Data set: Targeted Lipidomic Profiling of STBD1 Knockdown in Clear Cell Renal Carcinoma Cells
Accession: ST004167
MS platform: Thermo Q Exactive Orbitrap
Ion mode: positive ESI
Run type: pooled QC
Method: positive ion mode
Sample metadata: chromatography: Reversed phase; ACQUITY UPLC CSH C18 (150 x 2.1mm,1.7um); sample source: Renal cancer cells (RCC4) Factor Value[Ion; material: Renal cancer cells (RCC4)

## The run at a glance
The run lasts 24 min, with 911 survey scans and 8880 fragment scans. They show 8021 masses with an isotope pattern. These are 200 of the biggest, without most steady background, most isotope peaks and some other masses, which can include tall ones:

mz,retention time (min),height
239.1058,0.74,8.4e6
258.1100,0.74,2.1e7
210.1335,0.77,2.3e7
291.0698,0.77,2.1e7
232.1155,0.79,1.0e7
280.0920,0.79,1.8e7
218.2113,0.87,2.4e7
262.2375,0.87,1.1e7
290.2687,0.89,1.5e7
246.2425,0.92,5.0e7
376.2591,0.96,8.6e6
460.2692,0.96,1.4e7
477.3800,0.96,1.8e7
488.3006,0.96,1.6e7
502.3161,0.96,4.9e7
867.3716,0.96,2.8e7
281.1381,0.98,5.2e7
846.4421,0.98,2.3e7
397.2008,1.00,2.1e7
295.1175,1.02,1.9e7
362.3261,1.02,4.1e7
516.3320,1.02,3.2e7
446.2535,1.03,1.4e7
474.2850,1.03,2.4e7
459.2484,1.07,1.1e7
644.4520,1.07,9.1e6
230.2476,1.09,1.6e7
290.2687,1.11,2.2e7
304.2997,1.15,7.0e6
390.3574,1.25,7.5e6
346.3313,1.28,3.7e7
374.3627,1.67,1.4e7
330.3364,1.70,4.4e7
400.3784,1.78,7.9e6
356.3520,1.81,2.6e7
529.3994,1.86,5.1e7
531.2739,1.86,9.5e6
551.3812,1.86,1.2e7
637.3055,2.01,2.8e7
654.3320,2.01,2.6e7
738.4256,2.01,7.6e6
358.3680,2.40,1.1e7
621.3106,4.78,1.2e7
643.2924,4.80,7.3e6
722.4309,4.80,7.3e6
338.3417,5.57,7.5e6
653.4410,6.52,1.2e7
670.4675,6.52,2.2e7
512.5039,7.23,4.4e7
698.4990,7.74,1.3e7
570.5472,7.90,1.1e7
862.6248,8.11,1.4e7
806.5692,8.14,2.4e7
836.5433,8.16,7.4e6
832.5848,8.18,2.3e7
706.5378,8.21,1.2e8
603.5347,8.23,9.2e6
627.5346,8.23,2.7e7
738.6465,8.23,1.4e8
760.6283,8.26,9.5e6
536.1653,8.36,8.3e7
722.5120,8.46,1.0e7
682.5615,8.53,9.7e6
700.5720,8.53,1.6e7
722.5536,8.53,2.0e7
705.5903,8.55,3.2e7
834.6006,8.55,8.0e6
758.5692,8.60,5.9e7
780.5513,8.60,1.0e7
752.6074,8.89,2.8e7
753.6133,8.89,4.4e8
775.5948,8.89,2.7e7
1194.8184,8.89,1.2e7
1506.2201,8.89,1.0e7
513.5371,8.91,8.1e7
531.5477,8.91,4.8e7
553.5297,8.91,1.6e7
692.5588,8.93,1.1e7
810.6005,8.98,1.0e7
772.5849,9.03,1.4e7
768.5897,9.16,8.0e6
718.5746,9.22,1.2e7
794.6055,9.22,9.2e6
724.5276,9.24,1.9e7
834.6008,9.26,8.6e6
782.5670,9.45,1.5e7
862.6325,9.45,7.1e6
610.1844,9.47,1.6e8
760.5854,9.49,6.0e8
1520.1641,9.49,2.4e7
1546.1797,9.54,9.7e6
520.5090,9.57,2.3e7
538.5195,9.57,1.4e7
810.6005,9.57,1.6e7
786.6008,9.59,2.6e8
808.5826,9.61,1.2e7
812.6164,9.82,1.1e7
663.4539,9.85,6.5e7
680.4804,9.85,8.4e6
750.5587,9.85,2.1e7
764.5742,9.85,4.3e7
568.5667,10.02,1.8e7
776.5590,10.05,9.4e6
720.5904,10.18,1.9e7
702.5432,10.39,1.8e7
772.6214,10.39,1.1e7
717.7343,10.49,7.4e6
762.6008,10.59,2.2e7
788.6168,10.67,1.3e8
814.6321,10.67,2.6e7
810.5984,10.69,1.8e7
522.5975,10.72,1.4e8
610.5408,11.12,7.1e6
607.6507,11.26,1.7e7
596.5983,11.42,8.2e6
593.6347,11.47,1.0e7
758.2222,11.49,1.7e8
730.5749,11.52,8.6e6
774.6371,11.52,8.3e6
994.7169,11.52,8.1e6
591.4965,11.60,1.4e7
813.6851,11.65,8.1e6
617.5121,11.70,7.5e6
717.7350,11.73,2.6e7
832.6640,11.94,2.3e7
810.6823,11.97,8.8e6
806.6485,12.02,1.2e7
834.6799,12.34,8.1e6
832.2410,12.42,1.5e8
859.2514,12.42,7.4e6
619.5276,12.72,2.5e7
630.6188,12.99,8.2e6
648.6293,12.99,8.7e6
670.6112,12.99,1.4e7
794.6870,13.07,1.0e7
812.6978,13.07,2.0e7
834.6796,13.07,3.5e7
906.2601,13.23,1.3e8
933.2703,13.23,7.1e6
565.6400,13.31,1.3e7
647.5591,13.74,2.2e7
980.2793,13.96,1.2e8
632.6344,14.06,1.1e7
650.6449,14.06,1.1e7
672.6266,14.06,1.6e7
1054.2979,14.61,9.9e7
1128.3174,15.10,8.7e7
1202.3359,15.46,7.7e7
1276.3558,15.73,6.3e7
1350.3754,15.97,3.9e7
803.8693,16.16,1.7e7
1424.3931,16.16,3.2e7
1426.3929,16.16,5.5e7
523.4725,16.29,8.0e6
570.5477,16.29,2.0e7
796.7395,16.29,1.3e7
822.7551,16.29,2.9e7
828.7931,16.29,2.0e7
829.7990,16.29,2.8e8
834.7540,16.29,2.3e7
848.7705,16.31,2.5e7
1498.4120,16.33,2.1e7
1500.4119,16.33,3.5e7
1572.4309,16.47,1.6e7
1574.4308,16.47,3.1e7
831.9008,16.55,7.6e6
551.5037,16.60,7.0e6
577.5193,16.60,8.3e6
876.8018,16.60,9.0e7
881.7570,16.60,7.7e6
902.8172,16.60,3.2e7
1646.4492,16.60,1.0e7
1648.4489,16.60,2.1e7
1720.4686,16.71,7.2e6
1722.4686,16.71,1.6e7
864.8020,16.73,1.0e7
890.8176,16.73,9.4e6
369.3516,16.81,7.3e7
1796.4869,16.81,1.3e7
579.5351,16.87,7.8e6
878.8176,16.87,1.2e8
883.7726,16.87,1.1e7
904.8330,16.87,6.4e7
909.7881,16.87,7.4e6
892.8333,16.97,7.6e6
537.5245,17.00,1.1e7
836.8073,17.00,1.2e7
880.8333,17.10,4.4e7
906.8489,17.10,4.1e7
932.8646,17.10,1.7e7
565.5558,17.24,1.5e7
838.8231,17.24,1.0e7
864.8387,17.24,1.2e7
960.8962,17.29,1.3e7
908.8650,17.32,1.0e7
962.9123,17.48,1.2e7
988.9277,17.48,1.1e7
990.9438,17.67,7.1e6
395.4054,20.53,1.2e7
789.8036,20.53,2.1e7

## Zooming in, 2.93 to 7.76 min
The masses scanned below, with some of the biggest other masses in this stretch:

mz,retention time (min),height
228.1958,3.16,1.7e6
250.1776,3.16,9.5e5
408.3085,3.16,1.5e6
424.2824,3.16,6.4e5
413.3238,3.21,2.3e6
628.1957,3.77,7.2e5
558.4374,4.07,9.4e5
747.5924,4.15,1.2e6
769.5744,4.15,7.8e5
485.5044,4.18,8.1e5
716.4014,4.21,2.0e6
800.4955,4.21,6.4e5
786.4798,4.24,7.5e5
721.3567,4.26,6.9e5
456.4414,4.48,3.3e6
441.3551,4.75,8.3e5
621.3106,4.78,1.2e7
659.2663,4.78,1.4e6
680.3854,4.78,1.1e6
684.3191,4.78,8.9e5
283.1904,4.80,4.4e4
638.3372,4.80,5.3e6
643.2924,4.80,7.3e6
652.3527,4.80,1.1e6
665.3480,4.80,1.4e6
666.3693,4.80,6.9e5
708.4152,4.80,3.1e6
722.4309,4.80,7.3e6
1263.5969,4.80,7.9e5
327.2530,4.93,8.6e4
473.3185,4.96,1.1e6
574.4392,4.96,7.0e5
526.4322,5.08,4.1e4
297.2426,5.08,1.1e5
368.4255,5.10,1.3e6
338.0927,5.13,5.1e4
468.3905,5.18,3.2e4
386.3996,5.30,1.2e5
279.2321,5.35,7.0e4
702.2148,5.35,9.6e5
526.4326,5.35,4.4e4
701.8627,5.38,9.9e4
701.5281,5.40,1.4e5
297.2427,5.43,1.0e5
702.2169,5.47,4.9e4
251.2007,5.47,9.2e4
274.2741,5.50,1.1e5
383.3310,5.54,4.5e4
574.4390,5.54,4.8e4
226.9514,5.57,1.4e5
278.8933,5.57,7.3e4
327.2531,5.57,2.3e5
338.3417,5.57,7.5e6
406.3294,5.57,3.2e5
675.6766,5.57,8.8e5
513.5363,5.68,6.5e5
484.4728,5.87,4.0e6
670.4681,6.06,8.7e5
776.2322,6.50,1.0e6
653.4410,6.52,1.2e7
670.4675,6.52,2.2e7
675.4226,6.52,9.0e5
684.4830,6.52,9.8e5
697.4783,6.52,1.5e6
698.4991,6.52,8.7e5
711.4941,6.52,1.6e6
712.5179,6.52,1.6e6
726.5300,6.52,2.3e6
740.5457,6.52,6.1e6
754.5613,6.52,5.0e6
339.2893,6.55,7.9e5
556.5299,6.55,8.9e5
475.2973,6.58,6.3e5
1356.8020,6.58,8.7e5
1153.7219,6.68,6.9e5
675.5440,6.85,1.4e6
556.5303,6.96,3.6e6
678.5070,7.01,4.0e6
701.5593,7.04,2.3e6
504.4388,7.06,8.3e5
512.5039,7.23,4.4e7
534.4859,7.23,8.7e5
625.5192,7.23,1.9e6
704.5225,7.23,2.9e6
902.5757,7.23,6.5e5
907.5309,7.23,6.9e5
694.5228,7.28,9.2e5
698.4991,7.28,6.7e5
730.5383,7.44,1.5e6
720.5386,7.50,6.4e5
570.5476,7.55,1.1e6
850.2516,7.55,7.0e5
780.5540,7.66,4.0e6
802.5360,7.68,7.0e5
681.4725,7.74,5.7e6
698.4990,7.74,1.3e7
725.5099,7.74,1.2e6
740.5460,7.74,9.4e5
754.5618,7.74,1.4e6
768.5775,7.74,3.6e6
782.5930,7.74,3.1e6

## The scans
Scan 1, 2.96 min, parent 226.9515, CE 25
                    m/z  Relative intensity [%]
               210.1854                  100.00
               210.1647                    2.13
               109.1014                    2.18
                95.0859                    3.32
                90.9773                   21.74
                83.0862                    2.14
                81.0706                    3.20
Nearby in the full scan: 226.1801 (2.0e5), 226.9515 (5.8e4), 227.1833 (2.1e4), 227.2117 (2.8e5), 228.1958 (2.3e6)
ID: Likely salt cluster ion. A better scan would help confirm this. The spectrum may be mixed.

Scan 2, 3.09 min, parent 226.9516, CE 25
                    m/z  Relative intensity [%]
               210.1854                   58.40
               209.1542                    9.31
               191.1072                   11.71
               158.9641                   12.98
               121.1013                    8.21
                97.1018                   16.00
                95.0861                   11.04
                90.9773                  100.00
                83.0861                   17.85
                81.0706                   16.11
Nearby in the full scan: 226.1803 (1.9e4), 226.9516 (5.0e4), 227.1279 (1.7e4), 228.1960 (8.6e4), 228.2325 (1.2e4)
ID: Likely salt cluster ion. A better scan would help confirm this. The spectrum may be mixed.

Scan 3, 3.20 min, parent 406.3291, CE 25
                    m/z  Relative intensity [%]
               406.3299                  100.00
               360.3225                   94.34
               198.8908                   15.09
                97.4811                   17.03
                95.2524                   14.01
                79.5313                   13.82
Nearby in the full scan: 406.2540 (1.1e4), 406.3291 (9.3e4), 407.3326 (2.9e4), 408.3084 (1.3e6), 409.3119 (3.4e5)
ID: Ion formula probably C23H45NNaO3+. A better scan would help confirm this.

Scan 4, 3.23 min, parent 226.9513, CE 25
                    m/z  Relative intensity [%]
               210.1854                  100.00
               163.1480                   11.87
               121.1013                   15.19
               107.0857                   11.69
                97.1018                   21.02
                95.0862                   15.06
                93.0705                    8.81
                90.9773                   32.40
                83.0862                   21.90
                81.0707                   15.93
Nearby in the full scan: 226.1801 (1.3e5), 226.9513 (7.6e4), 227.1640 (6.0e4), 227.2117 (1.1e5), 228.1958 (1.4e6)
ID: Likely salt cluster ion. A better scan would help confirm this. The spectrum may be mixed.

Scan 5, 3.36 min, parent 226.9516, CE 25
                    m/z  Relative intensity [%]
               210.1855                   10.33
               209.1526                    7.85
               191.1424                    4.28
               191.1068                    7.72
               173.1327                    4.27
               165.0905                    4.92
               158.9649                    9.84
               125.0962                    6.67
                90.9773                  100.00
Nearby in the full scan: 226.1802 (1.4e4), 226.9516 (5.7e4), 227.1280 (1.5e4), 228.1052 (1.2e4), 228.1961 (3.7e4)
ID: Likely salt cluster ion.

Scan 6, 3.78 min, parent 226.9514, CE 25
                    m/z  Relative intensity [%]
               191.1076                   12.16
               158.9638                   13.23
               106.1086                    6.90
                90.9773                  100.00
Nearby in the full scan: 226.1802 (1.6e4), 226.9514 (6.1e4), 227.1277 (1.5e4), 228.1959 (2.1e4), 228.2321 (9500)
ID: Likely salt cluster ion.

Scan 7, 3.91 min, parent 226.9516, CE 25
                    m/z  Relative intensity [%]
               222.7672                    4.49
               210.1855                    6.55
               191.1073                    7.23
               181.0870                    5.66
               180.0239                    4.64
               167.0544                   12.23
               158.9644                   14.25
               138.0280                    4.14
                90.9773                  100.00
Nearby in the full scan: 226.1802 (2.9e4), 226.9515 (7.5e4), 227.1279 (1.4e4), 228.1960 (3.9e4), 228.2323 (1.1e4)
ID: Likely salt cluster ion.

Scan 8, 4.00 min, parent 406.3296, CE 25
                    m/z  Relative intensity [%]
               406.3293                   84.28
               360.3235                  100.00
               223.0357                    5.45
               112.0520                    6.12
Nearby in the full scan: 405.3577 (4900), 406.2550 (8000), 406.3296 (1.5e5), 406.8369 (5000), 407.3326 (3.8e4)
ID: Ion formula probably C23H45NNaO3+. A better scan would help confirm this.

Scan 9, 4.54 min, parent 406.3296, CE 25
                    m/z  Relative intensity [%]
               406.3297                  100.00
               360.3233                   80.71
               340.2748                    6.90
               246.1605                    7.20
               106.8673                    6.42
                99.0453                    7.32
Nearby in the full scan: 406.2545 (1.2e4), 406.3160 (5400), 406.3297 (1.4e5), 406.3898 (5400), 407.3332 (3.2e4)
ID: Ion formula probably C23H45NNaO3+. A better scan would help confirm this.

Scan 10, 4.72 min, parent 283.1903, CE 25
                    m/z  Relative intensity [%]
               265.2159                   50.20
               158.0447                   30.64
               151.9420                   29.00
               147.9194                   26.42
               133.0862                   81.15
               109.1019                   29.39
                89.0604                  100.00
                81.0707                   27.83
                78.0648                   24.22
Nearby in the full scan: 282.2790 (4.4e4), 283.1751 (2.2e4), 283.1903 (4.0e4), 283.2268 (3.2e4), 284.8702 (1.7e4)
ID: By mass alone: 133.0862 C6H13O3+, 109.1019 C8H13+, 89.0604 C4H9O2+, 81.0707 C6H9+. Often a marker: 133.0862 (polyethylene glycol unit), 89.0604 (polyethylene glycol unit); isomers are possible. The spectrum may be mixed.

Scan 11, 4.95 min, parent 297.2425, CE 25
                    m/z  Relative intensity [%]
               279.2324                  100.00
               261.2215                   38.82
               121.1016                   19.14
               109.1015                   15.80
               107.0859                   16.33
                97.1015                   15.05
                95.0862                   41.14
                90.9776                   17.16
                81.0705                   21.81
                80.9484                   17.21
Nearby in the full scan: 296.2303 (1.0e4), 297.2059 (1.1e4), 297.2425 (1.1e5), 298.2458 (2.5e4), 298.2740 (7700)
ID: Ion formula C18H33O3+; adduct and structure open.
Annotated peaks:
- 279.2324 = C18H31O2+ loss of H2O
- 121.1016 = C9H13+ loss of C9H20O3
- 109.1015 = C8H13+ loss of C10H20O3
- 107.0859 = C8H11+ loss of C10H22O3
- 97.1015 = C7H13+
- 95.0862 = C7H11+
- 81.0705 = C6H9+

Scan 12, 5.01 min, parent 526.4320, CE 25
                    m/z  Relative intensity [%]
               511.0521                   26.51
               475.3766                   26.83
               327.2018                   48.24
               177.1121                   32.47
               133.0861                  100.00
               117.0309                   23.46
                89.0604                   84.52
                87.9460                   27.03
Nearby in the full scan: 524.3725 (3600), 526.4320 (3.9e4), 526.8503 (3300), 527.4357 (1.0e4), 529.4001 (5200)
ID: C27H60NO8+; most likely C27H56O8 as [M+NH4]+. No structure assigned. Likely class: Organooxygen compounds.
Annotated peaks:
- 327.2018 = C14H31O8+ loss of C13H29N
Chance of each structure for C27H56O8 [M+NH4]+:
- CCCCCCCCCCCCCOCCOCCOCCOCCOCCOCCOCCO: 0.19
- CCCCCCCCCCCC(C)OCCOCCOCCOCCOCCOCCOCCO (in silico): 0.10
- other: 0.71

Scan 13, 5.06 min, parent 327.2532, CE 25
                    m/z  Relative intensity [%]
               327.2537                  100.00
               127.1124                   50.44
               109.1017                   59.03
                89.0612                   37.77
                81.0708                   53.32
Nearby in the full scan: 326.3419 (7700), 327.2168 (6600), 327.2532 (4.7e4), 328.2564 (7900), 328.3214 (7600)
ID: Ion formula C19H35O4+; adduct and structure open.
Annotated peaks:
- 327.2537 = precursor
- 127.1124 = C8H15O+
- 109.1017 = C8H13+
- 81.0708 = C6H9+

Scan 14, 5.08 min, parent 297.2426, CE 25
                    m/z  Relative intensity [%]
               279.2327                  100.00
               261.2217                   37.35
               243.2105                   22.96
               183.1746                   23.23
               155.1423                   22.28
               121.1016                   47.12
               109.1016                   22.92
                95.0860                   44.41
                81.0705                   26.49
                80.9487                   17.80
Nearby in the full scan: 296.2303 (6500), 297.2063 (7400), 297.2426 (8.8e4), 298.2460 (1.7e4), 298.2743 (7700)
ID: Ion formula C18H33O3+; adduct and structure open.
Annotated peaks:
- 279.2327 = C18H31O2+ loss of H2O
- 261.2217 = C18H29O+ loss of 2 H2O
- 183.1746 = C12H23O+ loss of C6H10O2
- 121.1016 = C9H13+ loss of C9H20O3
- 109.1016 = C8H13+ loss of C10H20O3
- 95.0860 = C7H11+
- 81.0705 = C6H9+

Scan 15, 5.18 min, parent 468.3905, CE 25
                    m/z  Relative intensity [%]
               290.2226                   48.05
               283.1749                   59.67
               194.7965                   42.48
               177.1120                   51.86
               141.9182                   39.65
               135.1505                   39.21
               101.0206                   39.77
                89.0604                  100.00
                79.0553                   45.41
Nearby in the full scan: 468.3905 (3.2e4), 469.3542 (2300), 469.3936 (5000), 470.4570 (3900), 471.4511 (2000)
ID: Ion formula probably C24H54NO7+.

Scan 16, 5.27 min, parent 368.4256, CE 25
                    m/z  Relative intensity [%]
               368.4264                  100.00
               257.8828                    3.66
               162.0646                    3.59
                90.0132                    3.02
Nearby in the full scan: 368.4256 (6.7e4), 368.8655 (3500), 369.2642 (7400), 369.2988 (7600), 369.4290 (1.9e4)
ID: Ion formula probably C25H54N+.

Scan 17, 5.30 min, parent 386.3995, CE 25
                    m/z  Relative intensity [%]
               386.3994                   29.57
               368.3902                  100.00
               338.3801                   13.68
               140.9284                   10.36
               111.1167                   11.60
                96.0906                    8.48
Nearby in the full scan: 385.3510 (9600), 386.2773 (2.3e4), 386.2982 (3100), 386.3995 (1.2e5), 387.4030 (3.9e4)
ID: Ion formula C24H52NO2+; adduct and structure open.
Annotated peaks:
- 386.3994 = precursor
- 368.3902 = C24H50NO+ loss of H2O
- 338.3801 = C23H48N+ loss of CH4O2
- 111.1167 = C8H15+

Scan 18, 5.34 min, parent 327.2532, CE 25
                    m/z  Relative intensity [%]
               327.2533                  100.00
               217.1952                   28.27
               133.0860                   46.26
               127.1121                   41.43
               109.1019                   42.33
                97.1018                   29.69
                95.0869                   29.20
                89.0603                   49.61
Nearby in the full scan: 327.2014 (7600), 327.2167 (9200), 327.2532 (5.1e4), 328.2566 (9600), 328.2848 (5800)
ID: Ion formula C19H35O4+; adduct and structure open.
Annotated peaks:
- 327.2533 = precursor
- 217.1952 = C16H25+
- 127.1121 = C8H15O+
- 109.1019 = C8H13+
- 97.1018 = C7H13+
- 95.0869 = C7H11+

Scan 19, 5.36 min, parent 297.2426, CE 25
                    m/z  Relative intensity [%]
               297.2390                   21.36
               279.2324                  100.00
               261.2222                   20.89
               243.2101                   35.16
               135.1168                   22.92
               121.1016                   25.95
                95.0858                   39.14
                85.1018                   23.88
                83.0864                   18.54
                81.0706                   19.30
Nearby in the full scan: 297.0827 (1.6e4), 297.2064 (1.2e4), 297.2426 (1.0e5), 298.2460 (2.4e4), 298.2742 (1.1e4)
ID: Ion formula C18H33O3+; adduct and structure open.
Annotated peaks:
- 279.2324 = C18H31O2+ loss of H2O
- 261.2222 = C18H29O+ loss of 2 H2O
- 135.1168 = C10H15+ loss of C8H18O3
- 121.1016 = C9H13+ loss of C9H20O3
- 95.0858 = C7H11+
- 85.1018 = C6H13+
- 83.0864 = C6H11+
- 81.0706 = C6H9+

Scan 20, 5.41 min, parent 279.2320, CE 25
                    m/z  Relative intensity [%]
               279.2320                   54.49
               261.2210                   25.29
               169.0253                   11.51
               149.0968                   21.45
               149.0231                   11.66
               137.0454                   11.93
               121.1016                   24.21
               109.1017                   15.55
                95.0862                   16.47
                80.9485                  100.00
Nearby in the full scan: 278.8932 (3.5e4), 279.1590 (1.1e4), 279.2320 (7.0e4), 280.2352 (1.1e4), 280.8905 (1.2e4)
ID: Ion formula C18H31O2+; adduct and structure open. A better scan would help confirm this.

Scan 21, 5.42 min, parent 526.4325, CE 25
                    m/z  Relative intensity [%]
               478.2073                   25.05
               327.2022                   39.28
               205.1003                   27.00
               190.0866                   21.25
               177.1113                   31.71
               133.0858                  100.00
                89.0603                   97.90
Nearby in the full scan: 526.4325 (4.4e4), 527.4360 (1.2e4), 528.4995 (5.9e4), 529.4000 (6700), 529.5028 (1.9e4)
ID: C27H60NO8+; most likely C27H56O8 as [M+NH4]+. No structure assigned. Likely class: Organooxygen compounds.
Annotated peaks:
- 327.2022 = C14H31O8+ loss of C13H29N
Chance of each structure for C27H56O8 [M+NH4]+:
- CCCCCCCCCCCCCOCCOCCOCCOCCOCCOCCOCCO: 0.19
- CCCCCCCCCCCC(C)OCCOCCOCCOCCOCCOCCOCCO (in silico): 0.10
- other: 0.71

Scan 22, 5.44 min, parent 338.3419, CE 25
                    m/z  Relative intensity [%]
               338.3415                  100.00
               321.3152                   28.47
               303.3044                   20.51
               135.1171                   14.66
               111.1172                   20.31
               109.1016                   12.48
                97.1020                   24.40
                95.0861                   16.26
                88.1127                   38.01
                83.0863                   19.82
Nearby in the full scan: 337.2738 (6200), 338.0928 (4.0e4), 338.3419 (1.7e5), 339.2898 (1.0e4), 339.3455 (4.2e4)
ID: Probably FA 22:1 amide, C22H43NO, as [M+H]+.
Annotated peaks:
- 338.3415 = precursor
- 135.1171 = C10H15+
- 111.1172 = C8H15+
- 109.1016 = C8H13+
- 97.1020 = C7H13+
- 95.0861 = C7H11+
- 88.1127 = C5H14N+
- 83.0863 = C6H11+

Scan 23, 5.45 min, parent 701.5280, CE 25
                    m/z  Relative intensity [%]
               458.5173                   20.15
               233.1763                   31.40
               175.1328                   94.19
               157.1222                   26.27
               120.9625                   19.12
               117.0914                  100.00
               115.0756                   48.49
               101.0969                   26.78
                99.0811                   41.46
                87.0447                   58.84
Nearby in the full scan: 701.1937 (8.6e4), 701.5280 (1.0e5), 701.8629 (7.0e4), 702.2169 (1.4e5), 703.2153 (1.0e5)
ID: By mass alone: 117.0914 C6H13O2+, 115.0756 C6H11O2+, 101.0969 C6H13O+, 99.0811 C6H11O+, 87.0447 C4H7O2+. The spectrum may be mixed.

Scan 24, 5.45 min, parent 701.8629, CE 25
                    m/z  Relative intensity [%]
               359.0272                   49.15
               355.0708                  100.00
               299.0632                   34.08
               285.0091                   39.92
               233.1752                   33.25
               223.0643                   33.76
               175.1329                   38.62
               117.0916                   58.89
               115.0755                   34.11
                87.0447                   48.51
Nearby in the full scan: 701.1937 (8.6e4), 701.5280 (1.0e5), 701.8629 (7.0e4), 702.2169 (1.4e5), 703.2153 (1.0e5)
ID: Likely siloxane background ion. The spectrum may be mixed.

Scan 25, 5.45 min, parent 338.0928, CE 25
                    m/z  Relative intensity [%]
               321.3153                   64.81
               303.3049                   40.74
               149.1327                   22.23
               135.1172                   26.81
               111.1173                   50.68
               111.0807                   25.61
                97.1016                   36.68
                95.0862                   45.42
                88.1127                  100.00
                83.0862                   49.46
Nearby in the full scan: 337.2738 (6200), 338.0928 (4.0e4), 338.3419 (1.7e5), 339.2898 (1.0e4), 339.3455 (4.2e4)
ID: By mass alone: 135.1172 C10H15+, 111.1173 C8H15+, 111.0807 C7H11O+, 97.1016 C7H13+, 95.0862 C7H11+, 88.1127 C5H14N+, 83.0862 C6H11+. The spectrum may be mixed.

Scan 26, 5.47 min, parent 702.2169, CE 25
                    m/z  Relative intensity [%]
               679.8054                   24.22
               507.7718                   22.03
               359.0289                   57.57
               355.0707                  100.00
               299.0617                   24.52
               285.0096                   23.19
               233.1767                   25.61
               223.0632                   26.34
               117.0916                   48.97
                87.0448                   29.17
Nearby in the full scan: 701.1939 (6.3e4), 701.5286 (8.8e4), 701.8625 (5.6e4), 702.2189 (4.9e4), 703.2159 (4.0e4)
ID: Likely siloxane background ion. A better scan would help confirm this. The spectrum may be mixed.

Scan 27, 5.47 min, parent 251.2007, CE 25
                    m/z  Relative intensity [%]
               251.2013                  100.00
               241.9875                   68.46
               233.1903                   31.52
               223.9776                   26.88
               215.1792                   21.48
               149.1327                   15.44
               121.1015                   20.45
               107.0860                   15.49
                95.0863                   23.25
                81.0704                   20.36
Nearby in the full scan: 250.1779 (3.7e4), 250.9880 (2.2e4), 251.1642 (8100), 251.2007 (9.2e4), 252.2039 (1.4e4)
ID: Ion formula C16H27O2+; adduct and structure open.
Annotated peaks:
- 251.2013 = precursor
- 233.1903 = C16H25O+ loss of H2O
- 149.1327 = C11H17+ loss of C5H10O2
- 121.1015 = C9H13+ loss of C7H14O2
- 107.0860 = C8H11+ loss of C8H16O2
- 95.0863 = C7H11+ loss of C9H16O2
- 81.0704 = C6H9+ loss of C10H18O2

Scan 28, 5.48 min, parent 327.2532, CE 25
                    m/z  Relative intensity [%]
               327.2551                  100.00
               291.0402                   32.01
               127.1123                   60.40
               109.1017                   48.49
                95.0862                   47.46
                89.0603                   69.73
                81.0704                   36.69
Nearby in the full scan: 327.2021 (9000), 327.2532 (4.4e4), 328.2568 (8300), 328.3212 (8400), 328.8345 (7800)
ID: Ion formula C19H35O4+; adduct and structure open.
Annotated peaks:
- 327.2551 = precursor
- 127.1123 = C8H15O+
- 109.1017 = C8H13+
- 95.0862 = C7H11+
- 81.0704 = C6H9+

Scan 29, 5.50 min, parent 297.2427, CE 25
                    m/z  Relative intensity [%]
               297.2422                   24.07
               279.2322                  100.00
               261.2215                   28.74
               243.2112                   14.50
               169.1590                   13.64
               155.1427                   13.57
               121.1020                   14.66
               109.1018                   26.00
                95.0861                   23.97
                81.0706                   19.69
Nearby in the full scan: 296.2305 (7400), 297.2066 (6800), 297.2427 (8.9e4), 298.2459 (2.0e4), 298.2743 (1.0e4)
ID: Ion formula C18H33O3+; adduct and structure open.

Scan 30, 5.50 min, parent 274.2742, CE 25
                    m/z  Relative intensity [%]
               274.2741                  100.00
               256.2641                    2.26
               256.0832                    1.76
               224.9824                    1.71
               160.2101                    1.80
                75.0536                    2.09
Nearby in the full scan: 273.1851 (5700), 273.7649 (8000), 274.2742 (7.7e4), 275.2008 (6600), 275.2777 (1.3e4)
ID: Ion formula C16H36NO2+; adduct and structure open.

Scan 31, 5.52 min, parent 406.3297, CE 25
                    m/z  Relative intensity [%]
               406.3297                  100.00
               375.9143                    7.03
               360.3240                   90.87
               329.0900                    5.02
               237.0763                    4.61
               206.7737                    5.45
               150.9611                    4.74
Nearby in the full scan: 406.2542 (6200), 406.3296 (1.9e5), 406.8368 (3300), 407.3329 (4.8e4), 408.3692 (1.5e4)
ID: Ion formula probably C23H45NNaO3+. A better scan would help confirm this.

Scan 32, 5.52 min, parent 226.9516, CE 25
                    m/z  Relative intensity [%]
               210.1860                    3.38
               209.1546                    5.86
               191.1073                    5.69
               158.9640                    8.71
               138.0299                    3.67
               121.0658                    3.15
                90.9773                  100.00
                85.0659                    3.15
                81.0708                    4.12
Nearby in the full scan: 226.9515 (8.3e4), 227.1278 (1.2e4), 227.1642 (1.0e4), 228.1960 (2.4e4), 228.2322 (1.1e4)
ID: Likely salt cluster ion.

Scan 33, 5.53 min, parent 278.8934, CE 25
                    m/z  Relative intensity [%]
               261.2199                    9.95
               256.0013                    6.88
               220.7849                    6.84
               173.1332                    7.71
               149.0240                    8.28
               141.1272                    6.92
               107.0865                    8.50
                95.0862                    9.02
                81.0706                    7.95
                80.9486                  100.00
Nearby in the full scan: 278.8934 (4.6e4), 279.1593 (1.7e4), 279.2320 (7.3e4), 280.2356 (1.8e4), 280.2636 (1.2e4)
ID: No annotation. The spectrum may be mixed.

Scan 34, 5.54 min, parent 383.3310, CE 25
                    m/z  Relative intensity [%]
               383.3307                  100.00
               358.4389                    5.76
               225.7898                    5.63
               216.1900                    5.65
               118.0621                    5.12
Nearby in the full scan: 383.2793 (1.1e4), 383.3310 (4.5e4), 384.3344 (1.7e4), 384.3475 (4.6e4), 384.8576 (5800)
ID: Ion formula probably C27H43O+. A better scan would help confirm this.

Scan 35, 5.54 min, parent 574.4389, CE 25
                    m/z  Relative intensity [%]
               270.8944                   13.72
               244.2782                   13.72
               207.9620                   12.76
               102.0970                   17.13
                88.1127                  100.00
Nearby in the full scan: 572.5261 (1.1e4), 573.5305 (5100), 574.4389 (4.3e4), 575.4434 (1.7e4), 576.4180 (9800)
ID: By mass alone: 88.1127 C5H14N+. Candidate ion formulas, none certain: C35H61NO3P+ 0.11.

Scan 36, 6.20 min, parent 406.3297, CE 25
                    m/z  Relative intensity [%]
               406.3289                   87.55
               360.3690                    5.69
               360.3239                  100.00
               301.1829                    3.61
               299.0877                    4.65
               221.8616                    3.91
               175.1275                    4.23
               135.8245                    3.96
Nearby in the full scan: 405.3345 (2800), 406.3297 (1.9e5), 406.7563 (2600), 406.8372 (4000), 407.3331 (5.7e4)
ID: Ion formula probably C23H45NNaO3+.

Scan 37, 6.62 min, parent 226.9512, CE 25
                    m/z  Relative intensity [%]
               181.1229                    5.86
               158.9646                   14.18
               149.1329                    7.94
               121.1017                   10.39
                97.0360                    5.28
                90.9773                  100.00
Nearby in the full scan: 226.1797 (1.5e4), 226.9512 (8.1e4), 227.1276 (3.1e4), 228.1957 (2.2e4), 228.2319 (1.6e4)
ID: Likely salt cluster ion. A better scan would help confirm this.

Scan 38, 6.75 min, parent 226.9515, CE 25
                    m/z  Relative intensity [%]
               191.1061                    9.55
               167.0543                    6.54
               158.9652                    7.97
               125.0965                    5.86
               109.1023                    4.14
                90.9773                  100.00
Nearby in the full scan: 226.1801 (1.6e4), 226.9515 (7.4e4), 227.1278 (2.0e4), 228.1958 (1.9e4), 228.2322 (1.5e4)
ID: Likely salt cluster ion.

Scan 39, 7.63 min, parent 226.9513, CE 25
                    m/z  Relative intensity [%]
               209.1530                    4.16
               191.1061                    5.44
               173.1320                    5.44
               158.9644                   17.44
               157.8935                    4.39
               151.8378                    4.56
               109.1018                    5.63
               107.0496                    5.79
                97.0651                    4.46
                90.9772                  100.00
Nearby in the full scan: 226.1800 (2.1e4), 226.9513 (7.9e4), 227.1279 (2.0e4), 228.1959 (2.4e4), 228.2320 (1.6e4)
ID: Likely salt cluster ion.

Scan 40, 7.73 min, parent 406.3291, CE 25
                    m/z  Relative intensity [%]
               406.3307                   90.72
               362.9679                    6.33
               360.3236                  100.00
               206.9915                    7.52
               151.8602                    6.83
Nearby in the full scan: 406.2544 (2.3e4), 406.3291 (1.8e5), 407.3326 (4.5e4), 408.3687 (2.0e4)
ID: Ion formula probably C23H45NNaO3+. A better scan would help confirm this.

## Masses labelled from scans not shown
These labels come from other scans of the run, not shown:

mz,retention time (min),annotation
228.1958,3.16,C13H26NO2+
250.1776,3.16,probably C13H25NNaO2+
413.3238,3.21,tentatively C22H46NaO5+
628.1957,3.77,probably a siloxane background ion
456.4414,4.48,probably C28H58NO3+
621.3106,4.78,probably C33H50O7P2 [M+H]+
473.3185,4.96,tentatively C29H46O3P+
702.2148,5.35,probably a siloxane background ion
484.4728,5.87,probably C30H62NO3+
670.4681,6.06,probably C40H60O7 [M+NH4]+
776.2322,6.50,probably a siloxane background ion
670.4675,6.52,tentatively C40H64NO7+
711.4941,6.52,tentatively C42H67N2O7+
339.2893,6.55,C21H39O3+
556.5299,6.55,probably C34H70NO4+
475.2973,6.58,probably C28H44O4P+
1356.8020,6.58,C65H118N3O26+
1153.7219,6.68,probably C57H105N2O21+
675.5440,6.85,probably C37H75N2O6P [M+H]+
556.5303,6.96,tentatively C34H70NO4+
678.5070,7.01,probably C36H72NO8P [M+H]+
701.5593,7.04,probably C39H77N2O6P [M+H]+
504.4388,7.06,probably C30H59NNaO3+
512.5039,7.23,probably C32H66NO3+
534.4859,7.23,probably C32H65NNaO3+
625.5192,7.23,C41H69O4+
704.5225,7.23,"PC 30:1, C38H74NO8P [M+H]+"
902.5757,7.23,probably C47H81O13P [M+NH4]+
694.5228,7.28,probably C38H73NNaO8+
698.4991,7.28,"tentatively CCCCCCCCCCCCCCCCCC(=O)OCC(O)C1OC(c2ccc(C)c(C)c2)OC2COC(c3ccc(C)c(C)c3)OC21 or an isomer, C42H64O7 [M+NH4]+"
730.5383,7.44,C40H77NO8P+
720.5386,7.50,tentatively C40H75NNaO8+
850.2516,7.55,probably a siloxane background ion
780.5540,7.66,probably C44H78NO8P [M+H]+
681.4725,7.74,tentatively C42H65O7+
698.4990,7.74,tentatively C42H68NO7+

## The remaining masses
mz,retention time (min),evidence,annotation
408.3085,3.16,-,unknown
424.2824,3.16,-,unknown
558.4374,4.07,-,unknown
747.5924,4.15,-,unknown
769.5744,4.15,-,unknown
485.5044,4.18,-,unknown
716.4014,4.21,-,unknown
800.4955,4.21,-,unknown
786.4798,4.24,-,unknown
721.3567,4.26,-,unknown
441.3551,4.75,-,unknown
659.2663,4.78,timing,probably [M+K]+ of the molecule that gives 621.3106 (C33H50O7P2)
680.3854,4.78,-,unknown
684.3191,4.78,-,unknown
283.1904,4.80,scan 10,unknown
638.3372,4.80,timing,probably [M+NH4]+ of the molecule that gives 621.3106 (C33H50O7P2)
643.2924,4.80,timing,probably [M+Na]+ of the molecule that gives 621.3106 (C33H50O7P2)
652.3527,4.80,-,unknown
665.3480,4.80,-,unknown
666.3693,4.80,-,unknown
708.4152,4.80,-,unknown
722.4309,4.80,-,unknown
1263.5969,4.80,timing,probably [2M+Na]+ of the molecule that gives 621.3106 (C33H50O7P2)
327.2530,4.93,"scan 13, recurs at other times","C19H35O4+ (perhaps background, or a peak's tail)"
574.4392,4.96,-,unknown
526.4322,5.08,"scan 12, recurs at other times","probably C27H56O8 [M+NH4]+ (perhaps background, or a peak's tail)"
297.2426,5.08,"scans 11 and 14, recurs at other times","C18H33O3+ (perhaps background, or a peak's tail)"
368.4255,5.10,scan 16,tentatively C25H54N+
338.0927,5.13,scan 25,unknown
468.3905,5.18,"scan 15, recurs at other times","tentatively C24H54NO7+ (perhaps background, or a peak's tail)"
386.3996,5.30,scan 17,C24H52NO2+
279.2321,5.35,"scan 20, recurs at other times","probably C18H31O2+ (perhaps background, or a peak's tail)"
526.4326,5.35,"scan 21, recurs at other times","probably C27H56O8 [M+NH4]+ (perhaps background, or a peak's tail)"
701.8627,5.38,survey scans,probably an isotope peak of 701.1937
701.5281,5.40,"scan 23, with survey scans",probably an isotope peak of 701.1937
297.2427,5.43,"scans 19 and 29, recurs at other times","C18H33O3+ (perhaps background, or a peak's tail)"
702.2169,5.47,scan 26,probably a siloxane background ion
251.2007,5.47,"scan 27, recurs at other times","C16H27O2+ (perhaps background, or a peak's tail)"
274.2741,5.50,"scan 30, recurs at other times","probably C16H36NO2+ (perhaps background, or a peak's tail)"
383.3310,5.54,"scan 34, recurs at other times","tentatively C27H43O+ (perhaps background, or a peak's tail)"
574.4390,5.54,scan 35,unknown
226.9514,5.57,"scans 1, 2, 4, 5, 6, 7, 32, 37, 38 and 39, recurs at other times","probably a salt cluster ion (perhaps background, or a peak's tail)"
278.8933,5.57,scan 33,unknown
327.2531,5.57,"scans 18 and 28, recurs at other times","C19H35O4+ (perhaps background, or a peak's tail)"
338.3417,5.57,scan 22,"likely FA 22:1 amide, C22H43NO [M+H]+, usually a lab contaminant"
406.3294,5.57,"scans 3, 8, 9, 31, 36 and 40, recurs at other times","tentatively C23H45NNaO3+ (perhaps background, or a peak's tail)"
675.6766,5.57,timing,"probably [2M+H]+ of the molecule that gives 338.3417 (likely FA 22:1 amide), usually a lab contaminant"
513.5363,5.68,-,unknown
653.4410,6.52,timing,probably [M+H]+ of the molecule that gives 670.4675 (tentatively C40H60O7)
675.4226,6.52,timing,probably [M+Na]+ of the molecule that gives 670.4675 (tentatively C40H60O7)
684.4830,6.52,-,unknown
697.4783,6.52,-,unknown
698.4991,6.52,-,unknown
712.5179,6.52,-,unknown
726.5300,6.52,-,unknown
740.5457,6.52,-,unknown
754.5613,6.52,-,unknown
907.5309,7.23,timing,probably [M+Na]+ of the molecule that gives 902.5757 (C47H81O13P)
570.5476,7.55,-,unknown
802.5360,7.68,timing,probably [M+Na]+ of the molecule that gives 780.5540 (C44H78NO8P)
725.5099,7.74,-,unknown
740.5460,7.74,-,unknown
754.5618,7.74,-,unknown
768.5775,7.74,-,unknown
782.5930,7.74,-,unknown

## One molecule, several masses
- At 4.78 min, 5 masses probably come from one molecule, C33H50O7P2: 621.3106 [M+H]+, 643.2924 [M+Na]+, 638.3372 [M+NH4]+, 659.2663 [M+K]+ and 1263.5969 [2M+Na]+.
- At 5.57 min, 2 masses probably come from one molecule, likely FA 22:1 amide (C22H43NO), usually a lab contaminant: 338.3417 [M+H]+ and 675.6766 [2M+H]+.
- At 6.52 min, 3 masses probably come from one molecule, C40H60O7: 670.4675 [M+NH4]+, 653.4410 [M+H]+ and 675.4226 [M+Na]+.
- At 7.23 min, 2 masses probably come from one molecule, C47H81O13P: 902.5757 [M+NH4]+ and 907.5309 [M+Na]+.
- At 7.66 min, 2 masses probably come from one molecule, C44H78NO8P: 780.5540 [M+H]+ and 802.5360 [M+Na]+.